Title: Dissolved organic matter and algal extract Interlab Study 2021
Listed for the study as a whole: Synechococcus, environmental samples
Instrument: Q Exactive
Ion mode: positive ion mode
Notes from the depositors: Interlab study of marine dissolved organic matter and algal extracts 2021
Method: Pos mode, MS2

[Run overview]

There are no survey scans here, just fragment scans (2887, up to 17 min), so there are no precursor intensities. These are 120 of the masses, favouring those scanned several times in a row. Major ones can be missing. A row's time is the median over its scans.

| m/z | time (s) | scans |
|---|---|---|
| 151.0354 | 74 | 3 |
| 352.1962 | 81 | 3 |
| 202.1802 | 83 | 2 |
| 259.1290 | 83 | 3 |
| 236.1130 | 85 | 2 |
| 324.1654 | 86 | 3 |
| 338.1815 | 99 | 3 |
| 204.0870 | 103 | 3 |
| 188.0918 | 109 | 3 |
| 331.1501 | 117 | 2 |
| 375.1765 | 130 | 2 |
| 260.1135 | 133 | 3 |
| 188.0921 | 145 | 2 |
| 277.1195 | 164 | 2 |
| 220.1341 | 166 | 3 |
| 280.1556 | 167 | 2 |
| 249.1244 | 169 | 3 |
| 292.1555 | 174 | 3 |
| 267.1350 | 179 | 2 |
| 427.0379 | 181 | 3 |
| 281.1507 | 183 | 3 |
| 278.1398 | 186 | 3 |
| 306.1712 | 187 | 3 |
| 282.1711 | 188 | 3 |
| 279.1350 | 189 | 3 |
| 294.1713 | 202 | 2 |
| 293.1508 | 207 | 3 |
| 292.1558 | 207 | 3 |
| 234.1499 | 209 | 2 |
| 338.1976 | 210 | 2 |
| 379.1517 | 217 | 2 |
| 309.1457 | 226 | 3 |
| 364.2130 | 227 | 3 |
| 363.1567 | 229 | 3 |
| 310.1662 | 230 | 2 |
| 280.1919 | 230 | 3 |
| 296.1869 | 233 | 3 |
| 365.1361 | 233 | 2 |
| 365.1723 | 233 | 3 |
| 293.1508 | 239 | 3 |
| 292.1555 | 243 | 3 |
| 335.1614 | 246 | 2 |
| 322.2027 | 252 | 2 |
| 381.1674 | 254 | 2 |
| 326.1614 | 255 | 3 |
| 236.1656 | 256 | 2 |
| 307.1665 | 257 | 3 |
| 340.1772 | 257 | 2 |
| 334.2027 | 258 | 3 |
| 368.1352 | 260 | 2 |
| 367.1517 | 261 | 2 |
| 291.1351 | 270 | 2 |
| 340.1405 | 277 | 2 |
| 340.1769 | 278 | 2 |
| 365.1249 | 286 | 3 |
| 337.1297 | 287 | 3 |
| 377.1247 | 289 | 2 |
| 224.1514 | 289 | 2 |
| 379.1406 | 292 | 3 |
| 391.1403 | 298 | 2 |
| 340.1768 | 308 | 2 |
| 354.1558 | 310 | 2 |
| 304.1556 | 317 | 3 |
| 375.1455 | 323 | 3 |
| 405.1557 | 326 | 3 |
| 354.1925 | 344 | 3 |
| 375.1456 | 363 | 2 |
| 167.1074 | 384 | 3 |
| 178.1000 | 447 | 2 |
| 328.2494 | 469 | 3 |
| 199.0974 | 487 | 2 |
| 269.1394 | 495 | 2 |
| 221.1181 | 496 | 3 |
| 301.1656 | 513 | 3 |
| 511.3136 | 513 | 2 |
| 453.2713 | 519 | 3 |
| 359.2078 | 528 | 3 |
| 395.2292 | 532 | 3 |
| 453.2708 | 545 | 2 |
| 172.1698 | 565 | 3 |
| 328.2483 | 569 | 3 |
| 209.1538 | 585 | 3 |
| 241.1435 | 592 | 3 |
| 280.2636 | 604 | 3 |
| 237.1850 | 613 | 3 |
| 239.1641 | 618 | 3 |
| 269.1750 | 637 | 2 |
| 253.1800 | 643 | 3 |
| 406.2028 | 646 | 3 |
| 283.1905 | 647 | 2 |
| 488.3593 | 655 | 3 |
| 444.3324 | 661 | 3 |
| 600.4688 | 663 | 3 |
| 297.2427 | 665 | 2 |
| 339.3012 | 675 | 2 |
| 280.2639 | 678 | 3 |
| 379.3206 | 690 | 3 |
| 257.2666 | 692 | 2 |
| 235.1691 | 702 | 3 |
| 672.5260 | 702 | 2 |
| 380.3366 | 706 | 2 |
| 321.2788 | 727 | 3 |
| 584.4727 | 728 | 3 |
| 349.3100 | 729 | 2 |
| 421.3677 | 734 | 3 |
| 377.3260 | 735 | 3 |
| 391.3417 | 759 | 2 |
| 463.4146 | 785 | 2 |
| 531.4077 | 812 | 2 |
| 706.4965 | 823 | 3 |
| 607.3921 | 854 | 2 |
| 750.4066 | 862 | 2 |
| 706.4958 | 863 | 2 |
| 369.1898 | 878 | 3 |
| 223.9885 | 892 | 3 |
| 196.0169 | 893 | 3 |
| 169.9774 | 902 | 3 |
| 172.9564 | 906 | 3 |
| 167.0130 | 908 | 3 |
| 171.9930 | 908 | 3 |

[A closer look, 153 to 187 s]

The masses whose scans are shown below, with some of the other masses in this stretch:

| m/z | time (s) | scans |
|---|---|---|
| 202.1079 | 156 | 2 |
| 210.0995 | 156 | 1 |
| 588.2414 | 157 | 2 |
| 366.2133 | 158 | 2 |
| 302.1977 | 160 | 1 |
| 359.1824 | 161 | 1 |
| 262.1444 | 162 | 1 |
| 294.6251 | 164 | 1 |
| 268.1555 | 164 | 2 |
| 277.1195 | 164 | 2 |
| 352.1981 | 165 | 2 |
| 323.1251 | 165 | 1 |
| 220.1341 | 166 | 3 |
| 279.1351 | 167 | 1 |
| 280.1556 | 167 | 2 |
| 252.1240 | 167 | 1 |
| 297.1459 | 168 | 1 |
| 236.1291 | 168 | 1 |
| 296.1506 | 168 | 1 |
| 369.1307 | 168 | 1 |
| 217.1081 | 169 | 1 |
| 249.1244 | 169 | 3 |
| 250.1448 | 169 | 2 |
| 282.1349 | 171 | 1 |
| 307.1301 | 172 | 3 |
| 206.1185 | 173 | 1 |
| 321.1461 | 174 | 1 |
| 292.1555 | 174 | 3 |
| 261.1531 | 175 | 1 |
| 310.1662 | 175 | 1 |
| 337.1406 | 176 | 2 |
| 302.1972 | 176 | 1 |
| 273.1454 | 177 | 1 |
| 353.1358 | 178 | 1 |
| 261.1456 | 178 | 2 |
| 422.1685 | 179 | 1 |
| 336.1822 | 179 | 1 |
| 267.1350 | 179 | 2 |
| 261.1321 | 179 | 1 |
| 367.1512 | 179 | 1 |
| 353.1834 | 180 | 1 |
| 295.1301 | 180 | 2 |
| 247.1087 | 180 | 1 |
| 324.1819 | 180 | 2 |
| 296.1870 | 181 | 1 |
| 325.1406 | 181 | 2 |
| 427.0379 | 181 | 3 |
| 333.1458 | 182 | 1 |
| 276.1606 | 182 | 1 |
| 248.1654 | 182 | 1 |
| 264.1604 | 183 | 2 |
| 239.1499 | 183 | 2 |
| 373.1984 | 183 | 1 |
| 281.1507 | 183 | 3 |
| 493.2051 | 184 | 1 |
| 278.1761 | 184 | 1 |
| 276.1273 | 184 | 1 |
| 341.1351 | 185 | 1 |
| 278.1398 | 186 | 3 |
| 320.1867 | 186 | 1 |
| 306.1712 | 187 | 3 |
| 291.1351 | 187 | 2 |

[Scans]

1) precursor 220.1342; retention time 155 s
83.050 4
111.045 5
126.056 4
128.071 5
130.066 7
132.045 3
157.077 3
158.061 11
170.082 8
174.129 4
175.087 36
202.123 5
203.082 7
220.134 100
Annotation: Ion C13H18NO2+, likely [M+H]+ of C13H17NO2; structure open.

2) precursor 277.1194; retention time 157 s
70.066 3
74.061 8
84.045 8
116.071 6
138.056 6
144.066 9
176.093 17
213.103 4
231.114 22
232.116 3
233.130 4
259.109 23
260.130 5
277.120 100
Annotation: Ion C14H17N2O4+, likely [M+H]+ of C14H16N2O4; structure open. Estimated probability 0.72.
Peak formulas, by exact mass:
70.066 C4H8N+
74.061 C3H8NO+
84.045 C4H6NO+ (loss of C10H11NO3)
116.071 C5H10NO2+ (loss of C9H7NO2)
138.056 C7H8NO2+ (loss of C7H9NO2)
144.066 C6H10NO3+ (loss of C8H7NO)
213.103 C13H13N2O+ (loss of CH2O2 + H2O)
231.114 C13H15N2O2+ (loss of CH2O2)
233.130 C13H17N2O2+ (loss of CO2)
259.109 C14H15N2O3+ (loss of H2O)
277.120 C14H17N2O4+ (precursor)

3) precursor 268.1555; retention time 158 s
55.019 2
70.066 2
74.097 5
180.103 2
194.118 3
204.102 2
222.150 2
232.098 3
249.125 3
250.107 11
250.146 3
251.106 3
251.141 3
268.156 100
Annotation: Tentative composition C14H22NO4+. Estimated probability 0.57.
Peak formulas, by exact mass:
55.019 C3H3O+
70.066 C4H8N+ (loss of C10H14O4)
74.097 C4H12N+ (loss of C10H10O4)
180.103 C10H14NO2+ (loss of C4H8O2)
194.118 C11H16NO2+ (loss of C3H6O2)
204.102 C12H14NO2+
222.150 C13H20NO2+ (loss of CH2O2)
250.146 C14H20NO3+ (loss of H2O)
268.156 C14H22NO4+ (precursor)

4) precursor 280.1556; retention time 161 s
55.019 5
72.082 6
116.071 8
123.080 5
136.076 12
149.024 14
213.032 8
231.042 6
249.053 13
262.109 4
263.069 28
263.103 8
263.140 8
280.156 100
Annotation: Tentative composition C15H22NO4+. This scan alone may not settle the call.

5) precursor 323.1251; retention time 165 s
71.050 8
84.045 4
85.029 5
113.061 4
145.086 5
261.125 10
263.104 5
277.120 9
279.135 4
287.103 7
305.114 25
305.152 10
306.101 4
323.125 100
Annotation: Ion C15H19N2O6+, likely [M+H]+ of C15H18N2O6; structure open. Estimated probability 0.79.
Peak formulas, by exact mass:
71.050 C4H7O+
84.045 C4H6NO+
85.029 C4H5O2+
113.061 C6H9O2+
145.086 C7H13O3+ (loss of C8H6N2O3)
261.125 C14H17N2O3+ (loss of CH2O3)
263.104 C13H15N2O4+ (loss of C2H4O2)
277.120 C14H17N2O4+ (loss of CH2O2)
279.135 C14H19N2O4+ (loss of CO2)
287.103 C15H15N2O4+ (loss of 2 H2O)
305.114 C15H17N2O5+ (loss of H2O)
306.101 C15H16NO6+ (loss of NH3)
323.125 C15H19N2O6+ (precursor)

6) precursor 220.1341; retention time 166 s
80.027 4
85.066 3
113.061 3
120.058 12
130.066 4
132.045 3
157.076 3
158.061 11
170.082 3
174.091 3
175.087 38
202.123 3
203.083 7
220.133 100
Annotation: Ion C13H18NO2+, likely [M+H]+ of C13H17NO2; structure open.

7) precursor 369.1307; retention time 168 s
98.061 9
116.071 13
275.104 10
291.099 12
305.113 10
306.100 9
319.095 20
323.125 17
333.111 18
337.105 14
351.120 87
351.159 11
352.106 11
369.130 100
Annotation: The ion is C16H21N2O8+. Estimated probability 0.91.
Peak formulas, by exact mass:
98.061 C5H8NO+
116.071 C5H10NO2+
275.104 C14H15N2O4+ (loss of C2H6O4)
291.099 C14H15N2O5+ (loss of C2H6O3)
305.113 C15H17N2O5+ (loss of CH2O2 + H2O)
306.100 C15H16NO6+ (loss of CH5NO2)
319.095 C15H15N2O6+
323.125 C15H19N2O6+ (loss of CH2O2)
333.111 C16H17N2O6+ (loss of 2 H2O)
337.105 C15H17N2O7+ (loss of CH4O)
351.120 C16H19N2O7+ (loss of H2O)
352.106 C16H18NO8+ (loss of NH3)
369.130 C16H21N2O8+ (precursor)

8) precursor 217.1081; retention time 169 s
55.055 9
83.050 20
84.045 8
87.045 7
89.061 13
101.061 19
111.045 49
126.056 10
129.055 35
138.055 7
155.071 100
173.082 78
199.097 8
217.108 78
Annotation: [M+H]+ of C10H16O5; a weak lead is Lactone G (AA-DEG), O=C1CCCCC(=O)OCCOCCO1 or something close to it. Estimated probability 0.62.
Peak formulas, by exact mass:
55.055 C4H7+ (loss of C6H10O5)
83.050 C5H7O+ (loss of C5H10O4)
87.045 C4H7O2+ (loss of C6H10O3)
89.061 C4H9O2+ (loss of C6H8O3)
101.061 C5H9O2+ (loss of C5H8O3)
111.045 C6H7O2+ (loss of C4H10O3)
129.055 C6H9O3+ (loss of C4H8O2)
155.071 C8H11O3+ (loss of C2H6O2)
173.082 C8H13O4+ (loss of C2H4O)
199.097 C10H15O4+ (loss of H2O)
217.108 C10H17O5+ (precursor)
Ranked candidates for C10H16O5 [M+H]+:
0.36 Lactone G (AA-DEG), O=C1CCCCC(=O)OCCOCCO1
0.64 not listed

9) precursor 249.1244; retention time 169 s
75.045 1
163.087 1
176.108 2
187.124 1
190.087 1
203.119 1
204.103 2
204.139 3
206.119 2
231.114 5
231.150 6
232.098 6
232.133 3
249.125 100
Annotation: Tentative composition C13H17N2O3+. Estimated probability 0.81.
Peak formulas, by exact mass:
75.045 C3H7O2+ (loss of C10H10N2O)
163.087 C9H11N2O+ (loss of C4H6O2)
176.108 C11H14NO+ (loss of C2H3NO2)
187.124 C12H15N2+ (loss of CH2O3)
190.087 C11H12NO2+ (loss of C2H5NO)
203.119 C12H15N2O+ (loss of CH2O2)
204.103 C12H14NO2+ (loss of CH3NO)
206.119 C12H16NO2+ (loss of HNCO)
231.114 C13H15N2O2+ (loss of H2O)
232.098 C13H14NO3+ (loss of NH3)
249.125 C13H17N2O3+ (precursor)

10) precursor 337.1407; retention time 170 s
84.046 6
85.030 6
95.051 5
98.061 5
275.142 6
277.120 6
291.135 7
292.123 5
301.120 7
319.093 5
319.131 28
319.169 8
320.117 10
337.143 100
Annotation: Ion C16H21N2O6+, likely [M+H]+ of C16H20N2O6; structure open. Estimated probability 0.74.
Peak formulas, by exact mass:
84.046 C4H6NO+
85.030 C4H5O2+
95.051 C6H7O+
98.061 C5H8NO+
275.142 C15H19N2O3+ (loss of CH2O3)
277.120 C14H17N2O4+ (loss of C2H4O2)
291.135 C15H19N2O4+ (loss of CH2O2)
301.120 C16H17N2O4+ (loss of 2 H2O)
319.131 C16H19N2O5+ (loss of H2O)
320.117 C16H18NO6+ (loss of NH3)
337.143 C16H21N2O6+ (precursor)

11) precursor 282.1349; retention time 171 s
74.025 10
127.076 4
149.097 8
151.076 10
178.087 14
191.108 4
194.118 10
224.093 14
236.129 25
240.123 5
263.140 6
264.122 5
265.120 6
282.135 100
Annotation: Ion C14H20NO5+, likely [M+H]+ of C14H19NO5; structure open. Estimated probability 0.91.
Peak formulas, by exact mass:
74.025 C2H4NO2+
127.076 C7H11O2+ (loss of C7H9NO3)
149.097 C10H13O+ (loss of C4H7NO4)
151.076 C9H11O2+ (loss of C5H9NO3)
178.087 C10H12NO2+ (loss of C4H8O3)
191.108 C12H15O2+ (loss of C2H5NO3)
194.118 C11H16NO2+ (loss of C3H4O3)
224.093 C11H14NO4+ (loss of C3H6O)
236.129 C13H18NO3+ (loss of CH2O2)
240.123 C12H18NO4+ (loss of C2H2O)
264.122 C14H18NO4+ (loss of H2O)
282.135 C14H20NO5+ (precursor)
Ranked candidates for C14H19NO5 [M+H]+:
0.22 CC(=O)C=CC=C(C)C1CNC(C(=O)O)C1CC(=O)O (in silico)
0.78 not listed

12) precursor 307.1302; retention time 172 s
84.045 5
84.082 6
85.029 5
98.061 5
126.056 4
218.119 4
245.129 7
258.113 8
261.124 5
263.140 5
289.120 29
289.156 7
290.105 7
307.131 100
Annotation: Tentative composition C15H19N2O5+. Estimated probability 0.81.
Peak formulas, by exact mass:
84.045 C4H6NO+
84.082 C5H10N+
85.029 C4H5O2+
98.061 C5H8NO+
126.056 C6H8NO2+ (loss of C9H11NO3)
218.119 C13H16NO2+ (loss of C2H3NO3)
245.129 C14H17N2O2+ (loss of CH2O3)
261.124 C14H17N2O3+ (loss of CH2O2)
263.140 C14H19N2O3+ (loss of CO2)
289.120 C15H17N2O4+ (loss of H2O)
290.105 C15H16NO5+ (loss of NH3)
307.131 C15H19N2O5+ (precursor)

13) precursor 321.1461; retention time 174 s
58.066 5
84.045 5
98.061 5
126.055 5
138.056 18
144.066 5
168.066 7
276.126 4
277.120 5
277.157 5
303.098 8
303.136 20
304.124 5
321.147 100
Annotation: The ion is C16H21N2O5+. Estimated probability 0.99.
Peak formulas, by exact mass:
58.066 C3H8N+
84.045 C4H6NO+
98.061 C5H8NO+
126.055 C6H8NO2+ (loss of C10H13NO3)
138.056 C7H8NO2+ (loss of C9H13NO3)
144.066 C6H10NO3+ (loss of C10H11NO2)
168.066 C8H10NO3+ (loss of C8H11NO2)
276.126 C15H18NO4+ (loss of CH3NO)
277.120 C14H17N2O4+ (loss of C2H4O)
277.157 C15H21N2O3+ (loss of CO2)
303.136 C16H19N2O4+ (loss of H2O)
321.147 C16H21N2O5+ (precursor)

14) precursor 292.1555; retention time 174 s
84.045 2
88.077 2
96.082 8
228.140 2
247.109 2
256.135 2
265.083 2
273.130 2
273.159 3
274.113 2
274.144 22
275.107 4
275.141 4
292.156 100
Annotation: Ion C16H22NO4+, likely [M+H]+ of C16H21NO4; structure open. Estimated probability 0.79.
Peak formulas, by exact mass:
84.045 C4H6NO+
88.077 C4H10NO+
96.082 C6H10N+ (loss of C10H12O4)
228.140 C15H18NO+ (loss of CH2O2 + H2O)
256.135 C16H18NO2+ (loss of 2 H2O)
274.144 C16H20NO3+ (loss of H2O)
292.156 C16H22NO4+ (precursor)

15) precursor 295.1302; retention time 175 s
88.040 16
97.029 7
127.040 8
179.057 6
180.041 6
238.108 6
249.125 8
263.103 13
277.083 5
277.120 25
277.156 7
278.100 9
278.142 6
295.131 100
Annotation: Ion C12H20N2NaO5+, likely [M+Na]+ of C12H20N2O5; structure open. Another ion of the same compound would help confirm this. Estimated probability 0.77.
Peak formulas, by exact mass:
88.040 C3H6NO2+
97.029 C5H5O2+ (loss of C7H15N2NaO3)
127.040 C6H7O3+ (loss of C6H13N2NaO2)
263.103 C11H16N2NaO4+ (loss of CH4O)
277.120 C12H18N2NaO4+ (loss of H2O)
278.100 C12H17NNaO5+ (loss of NH3)
295.131 C12H20N2NaO5+ (precursor)

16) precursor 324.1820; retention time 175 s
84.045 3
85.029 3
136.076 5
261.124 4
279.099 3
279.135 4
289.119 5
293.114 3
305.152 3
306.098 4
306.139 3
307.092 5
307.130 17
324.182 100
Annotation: Tentative composition C17H26NO5+. This scan alone may not settle the call.

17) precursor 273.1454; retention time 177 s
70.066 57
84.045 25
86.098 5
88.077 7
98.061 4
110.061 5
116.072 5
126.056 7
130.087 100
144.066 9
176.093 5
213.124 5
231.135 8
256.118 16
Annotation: Ion C12H21N2O5+, likely [M+H]+ of C12H20N2O5; structure open. Estimated probability 0.95. Likely class: Carboxylic acids and derivatives.
Peak formulas, by exact mass:
70.066 C4H8N+
84.045 C4H6NO+ (loss of C8H15NO4)
86.098 C5H12N+ (loss of C7H9NO5)
88.077 C4H10NO+ (loss of C8H11NO4)
98.061 C5H8NO+ (loss of C7H13NO4)
110.061 C6H8NO+ (loss of C6H13NO4)
116.072 C5H10NO2+ (loss of C7H11NO3)
126.056 C6H8NO2+ (loss of C6H13NO3)
130.087 C6H12NO2+ (loss of C6H9NO3)
144.066 C6H10NO3+ (loss of C6H11NO2)
176.093 C7H14NO4+ (loss of C5H7NO)
213.124 C10H17N2O3+ (loss of C2H4O2)
231.135 C10H19N2O4+ (loss of C2H2O)
256.118 C12H18NO5+ (loss of NH3)
Ranked candidates for C12H20N2O5 [M+H]+:
0.17 COC(=O)C(N)CCC(=O)N1CCCC1C(=O)OC (in silico)
0.83 not listed

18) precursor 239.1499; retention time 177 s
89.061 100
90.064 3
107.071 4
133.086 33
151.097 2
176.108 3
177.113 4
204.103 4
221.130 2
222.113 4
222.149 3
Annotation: The ion is C10H23O6+. Estimated probability 1.00. Likely class: Organooxygen compounds. Possibly formed in the source.
Peak formulas, by exact mass:
89.061 C4H9O2+ (loss of C6H14O4)

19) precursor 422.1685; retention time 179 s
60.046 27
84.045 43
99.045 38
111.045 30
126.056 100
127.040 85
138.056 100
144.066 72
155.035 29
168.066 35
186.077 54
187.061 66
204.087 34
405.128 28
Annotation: The ion is C17H28NO11+. Estimated probability 1.00. Likely class: Organooxygen compounds.
Peak formulas, by exact mass:
60.046 C2H6NO+
84.045 C4H6NO+
99.045 C5H7O2+
111.045 C6H7O2+
126.056 C6H8NO2+
127.040 C6H7O3+
138.056 C7H8NO2+
144.066 C6H10NO3+
155.035 C7H7O4+
168.066 C8H10NO3+
186.077 C8H12NO4+
187.061 C8H11O5+
204.087 C8H14NO5+

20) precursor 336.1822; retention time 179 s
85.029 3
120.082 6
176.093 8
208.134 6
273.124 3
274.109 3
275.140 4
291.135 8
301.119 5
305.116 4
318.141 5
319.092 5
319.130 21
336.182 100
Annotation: Low-mass fragments fit 85.029 C4H5O2+. Formula: undetermined. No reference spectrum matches.

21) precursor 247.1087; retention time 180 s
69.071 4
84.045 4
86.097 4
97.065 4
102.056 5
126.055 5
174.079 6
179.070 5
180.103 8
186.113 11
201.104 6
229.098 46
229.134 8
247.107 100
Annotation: The ion is C13H15N2O3+. Estimated probability 0.98.
Peak formulas, by exact mass:
69.071 C5H9+ (loss of C8H6N2O3)
84.045 C4H6NO+ (loss of C9H9NO2)
97.065 C6H9O+ (loss of C7H6N2O2)
102.056 C4H8NO2+ (loss of C9H7NO)
126.055 C6H8NO2+ (loss of C7H7NO)
179.070 C10H11O3+ (loss of C3H4N2)
180.103 C10H14NO2+ (loss of C3HNO)
201.104 C12H13N2O+ (loss of CH2O2)
229.098 C13H13N2O2+ (loss of H2O)
247.107 C13H15N2O3+ (precursor)

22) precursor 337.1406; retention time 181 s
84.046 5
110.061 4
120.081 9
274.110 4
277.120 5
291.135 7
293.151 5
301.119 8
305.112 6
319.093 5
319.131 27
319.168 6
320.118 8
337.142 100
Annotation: The ion is C16H21N2O6+. Estimated probability 0.98.
Peak formulas, by exact mass:
84.046 C4H6NO+
110.061 C6H8NO+
120.081 C8H10N+
274.110 C15H16NO4+ (loss of CH5NO2)
277.120 C14H17N2O4+ (loss of C2H4O2)
291.135 C15H19N2O4+ (loss of CH2O2)
293.151 C15H21N2O4+ (loss of CO2)
301.119 C16H17N2O4+ (loss of 2 H2O)
305.112 C15H17N2O5+ (loss of CH4O)
319.131 C16H19N2O5+ (loss of H2O)
337.142 C16H21N2O6+ (precursor)

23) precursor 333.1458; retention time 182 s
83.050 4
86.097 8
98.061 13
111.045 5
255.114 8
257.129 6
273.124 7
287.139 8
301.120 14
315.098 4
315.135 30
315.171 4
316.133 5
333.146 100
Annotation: The ion is C17H21N2O5+. Estimated probability 0.99.
Peak formulas, by exact mass:
83.050 C5H7O+
86.097 C5H12N+
98.061 C5H8NO+
111.045 C6H7O2+
255.114 C15H15N2O2+ (loss of C2H6O3)
257.129 C15H17N2O2+ (loss of C2H4O3)
273.124 C15H17N2O3+ (loss of C2H4O2)
287.139 C16H19N2O3+ (loss of CH2O2)
301.120 C16H17N2O4+ (loss of CH4O)
315.135 C17H19N2O4+ (loss of H2O)
333.146 C17H21N2O5+ (precursor)

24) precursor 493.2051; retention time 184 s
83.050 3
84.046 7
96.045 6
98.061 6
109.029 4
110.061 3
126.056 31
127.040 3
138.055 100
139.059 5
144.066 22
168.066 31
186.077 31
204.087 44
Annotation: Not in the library, but it fragments like (NAG)(anNAM)-A (CC(=O)NC1C(OC2C3COC(O3)C(NC(C)=O)C2OC(C)C(=O)NC(C)C(=O)O)OC(CO)C(O)C1O) offset by -57.0215 = -C2H3NO. (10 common, 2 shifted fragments) So [M+H]+ of C20H32N2O12. The scaffold is a hypothesis.
Peak formulas, by exact mass:
84.046 C4H6NO+
98.061 C5H8NO+
126.056 C6H8NO2+
138.055 C7H8NO2+
144.066 C6H10NO3+
168.066 C8H10NO3+
186.077 C8H12NO4+
204.087 C8H14NO5+

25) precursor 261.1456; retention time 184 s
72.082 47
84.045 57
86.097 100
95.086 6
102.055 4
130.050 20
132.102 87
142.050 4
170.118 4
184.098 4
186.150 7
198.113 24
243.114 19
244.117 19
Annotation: [M+H]+ of C11H20N2O5. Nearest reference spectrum gamma-Glutamylleucine, CC(C)CC(NC(=O)CCC(N)C(=O)O)C(=O)O; the fit is partial, so an isomer is as likely.
Peak formulas, by exact mass:
84.045 C4H6NO+ (loss of C7H15NO4)
86.097 C5H12N+ (loss of C6H9NO5)
102.055 C4H8NO2+ (loss of C7H13NO3)
130.050 C5H8NO3+ (loss of C6H13NO2)
132.102 C6H14NO2+ (loss of C5H7NO3)
142.050 C6H8NO3+ (loss of C5H13NO2)
170.118 C9H16NO2+ (loss of C2H5NO3)
198.113 C10H16NO3+ (loss of CH5NO2)
244.117 C11H18NO5+ (loss of NH3)

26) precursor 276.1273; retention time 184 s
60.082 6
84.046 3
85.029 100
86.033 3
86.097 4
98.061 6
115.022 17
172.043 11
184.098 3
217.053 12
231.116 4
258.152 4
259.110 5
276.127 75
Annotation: The ion is C12H22NO4S+. Estimated probability 0.91.
Peak formulas, by exact mass:
60.082 C3H10N+
85.029 C4H5O2+ (loss of C8H17NO2S)
86.097 C5H12N+ (loss of C7H10O4S)
98.061 C5H8NO+ (loss of C7H14O3S)
115.022 C5H7OS+ (loss of C7H15NO3)
172.043 C7H10NO2S+ (loss of C5H12O2)
217.053 C9H13O4S+ (loss of C3H9N)
276.127 C12H22NO4S+ (precursor)

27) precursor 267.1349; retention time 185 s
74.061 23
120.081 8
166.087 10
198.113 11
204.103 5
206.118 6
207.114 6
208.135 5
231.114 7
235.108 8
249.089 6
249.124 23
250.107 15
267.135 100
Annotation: The ion is C13H19N2O4+. Estimated probability 0.99.
Peak formulas, by exact mass:
74.061 C3H8NO+ (loss of C10H11NO3)
120.081 C8H10N+ (loss of C5H9NO4)
166.087 C9H12NO2+ (loss of C4H7NO2)
198.113 C10H16NO3+ (loss of C3H3NO)
204.103 C12H14NO2+ (loss of CH5NO2)
206.118 C12H16NO2+ (loss of CH3NO2)
207.114 C11H15N2O2+ (loss of C2H4O2)
208.135 C12H18NO2+ (loss of CHNO2)
231.114 C13H15N2O2+ (loss of 2 H2O)
235.108 C12H15N2O3+ (loss of CH4O)
249.124 C13H17N2O3+ (loss of H2O)
250.107 C13H16NO4+ (loss of NH3)
267.135 C13H19N2O4+ (precursor)

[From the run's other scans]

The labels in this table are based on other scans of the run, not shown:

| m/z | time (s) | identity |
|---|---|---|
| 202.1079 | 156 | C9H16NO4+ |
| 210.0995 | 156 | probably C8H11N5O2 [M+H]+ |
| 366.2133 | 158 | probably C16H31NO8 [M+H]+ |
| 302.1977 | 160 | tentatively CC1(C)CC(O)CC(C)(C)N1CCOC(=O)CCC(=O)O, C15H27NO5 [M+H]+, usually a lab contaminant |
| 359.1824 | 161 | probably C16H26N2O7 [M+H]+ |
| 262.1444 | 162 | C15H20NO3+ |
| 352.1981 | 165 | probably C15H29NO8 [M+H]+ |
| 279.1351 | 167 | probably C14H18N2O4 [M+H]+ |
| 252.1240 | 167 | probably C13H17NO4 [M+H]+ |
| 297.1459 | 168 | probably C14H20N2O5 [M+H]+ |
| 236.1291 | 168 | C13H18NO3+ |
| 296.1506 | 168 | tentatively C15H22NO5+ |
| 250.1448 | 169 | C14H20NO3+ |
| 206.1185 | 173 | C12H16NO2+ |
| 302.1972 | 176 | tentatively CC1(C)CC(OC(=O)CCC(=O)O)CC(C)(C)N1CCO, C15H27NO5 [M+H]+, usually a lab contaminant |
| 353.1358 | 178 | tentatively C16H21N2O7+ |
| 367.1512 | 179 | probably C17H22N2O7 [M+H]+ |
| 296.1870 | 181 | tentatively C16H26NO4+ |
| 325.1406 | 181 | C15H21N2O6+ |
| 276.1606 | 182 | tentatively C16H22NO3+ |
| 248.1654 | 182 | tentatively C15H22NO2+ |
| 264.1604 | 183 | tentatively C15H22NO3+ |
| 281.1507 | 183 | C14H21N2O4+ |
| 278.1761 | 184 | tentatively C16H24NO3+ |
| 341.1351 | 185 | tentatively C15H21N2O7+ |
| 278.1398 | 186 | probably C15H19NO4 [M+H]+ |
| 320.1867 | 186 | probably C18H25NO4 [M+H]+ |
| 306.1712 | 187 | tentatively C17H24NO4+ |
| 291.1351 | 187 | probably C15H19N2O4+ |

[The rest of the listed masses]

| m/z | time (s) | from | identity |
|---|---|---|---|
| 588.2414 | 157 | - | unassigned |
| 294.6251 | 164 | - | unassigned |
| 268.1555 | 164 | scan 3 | tentatively C14H22NO4+ |
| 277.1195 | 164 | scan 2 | probably C14H16N2O4 [M+H]+ |
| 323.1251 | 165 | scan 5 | probably C15H18N2O6 [M+H]+ |
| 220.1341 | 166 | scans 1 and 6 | probably C13H17NO2 [M+H]+ |
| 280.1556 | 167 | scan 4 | tentatively C15H22NO4+ |
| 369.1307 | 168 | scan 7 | C16H21N2O8+ |
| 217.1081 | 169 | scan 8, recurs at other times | tentatively Lactone G (AA-DEG) or an isomer, C10H16O5 [M+H]+, usually a lab contaminant (perhaps background, or a peak's tail) |
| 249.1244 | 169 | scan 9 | tentatively C13H17N2O3+ |
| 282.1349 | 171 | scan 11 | probably C14H19NO5 [M+H]+ |
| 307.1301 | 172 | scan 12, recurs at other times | tentatively C15H19N2O5+ (perhaps background, or a peak's tail) |
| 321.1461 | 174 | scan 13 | C16H21N2O5+ |
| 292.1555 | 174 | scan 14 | probably C16H21NO4 [M+H]+ |
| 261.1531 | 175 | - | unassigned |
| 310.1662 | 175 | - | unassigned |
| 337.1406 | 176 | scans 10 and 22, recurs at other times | probably C16H20N2O6 [M+H]+ (perhaps background, or a peak's tail) |
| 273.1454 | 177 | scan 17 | probably C12H20N2O5 [M+H]+ |
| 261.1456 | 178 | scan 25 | tentatively gamma-Glutamylleucine or an isomer, C11H20N2O5 [M+H]+ |
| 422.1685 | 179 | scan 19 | C17H28NO11+ |
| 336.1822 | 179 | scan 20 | unassigned |
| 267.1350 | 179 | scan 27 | C13H19N2O4+ |
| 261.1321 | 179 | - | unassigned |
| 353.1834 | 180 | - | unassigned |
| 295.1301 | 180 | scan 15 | probably C12H20N2O5 [M+Na]+ |
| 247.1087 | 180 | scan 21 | C13H15N2O3+ |
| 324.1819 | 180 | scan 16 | tentatively C17H26NO5+ |
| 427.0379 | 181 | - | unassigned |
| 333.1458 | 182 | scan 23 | C17H21N2O5+ |
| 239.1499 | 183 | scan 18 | C10H23O6+ |
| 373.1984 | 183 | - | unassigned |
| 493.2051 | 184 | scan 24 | probably C20H32N2O12 [M+H]+ |
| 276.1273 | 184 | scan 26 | C12H22NO4S+ |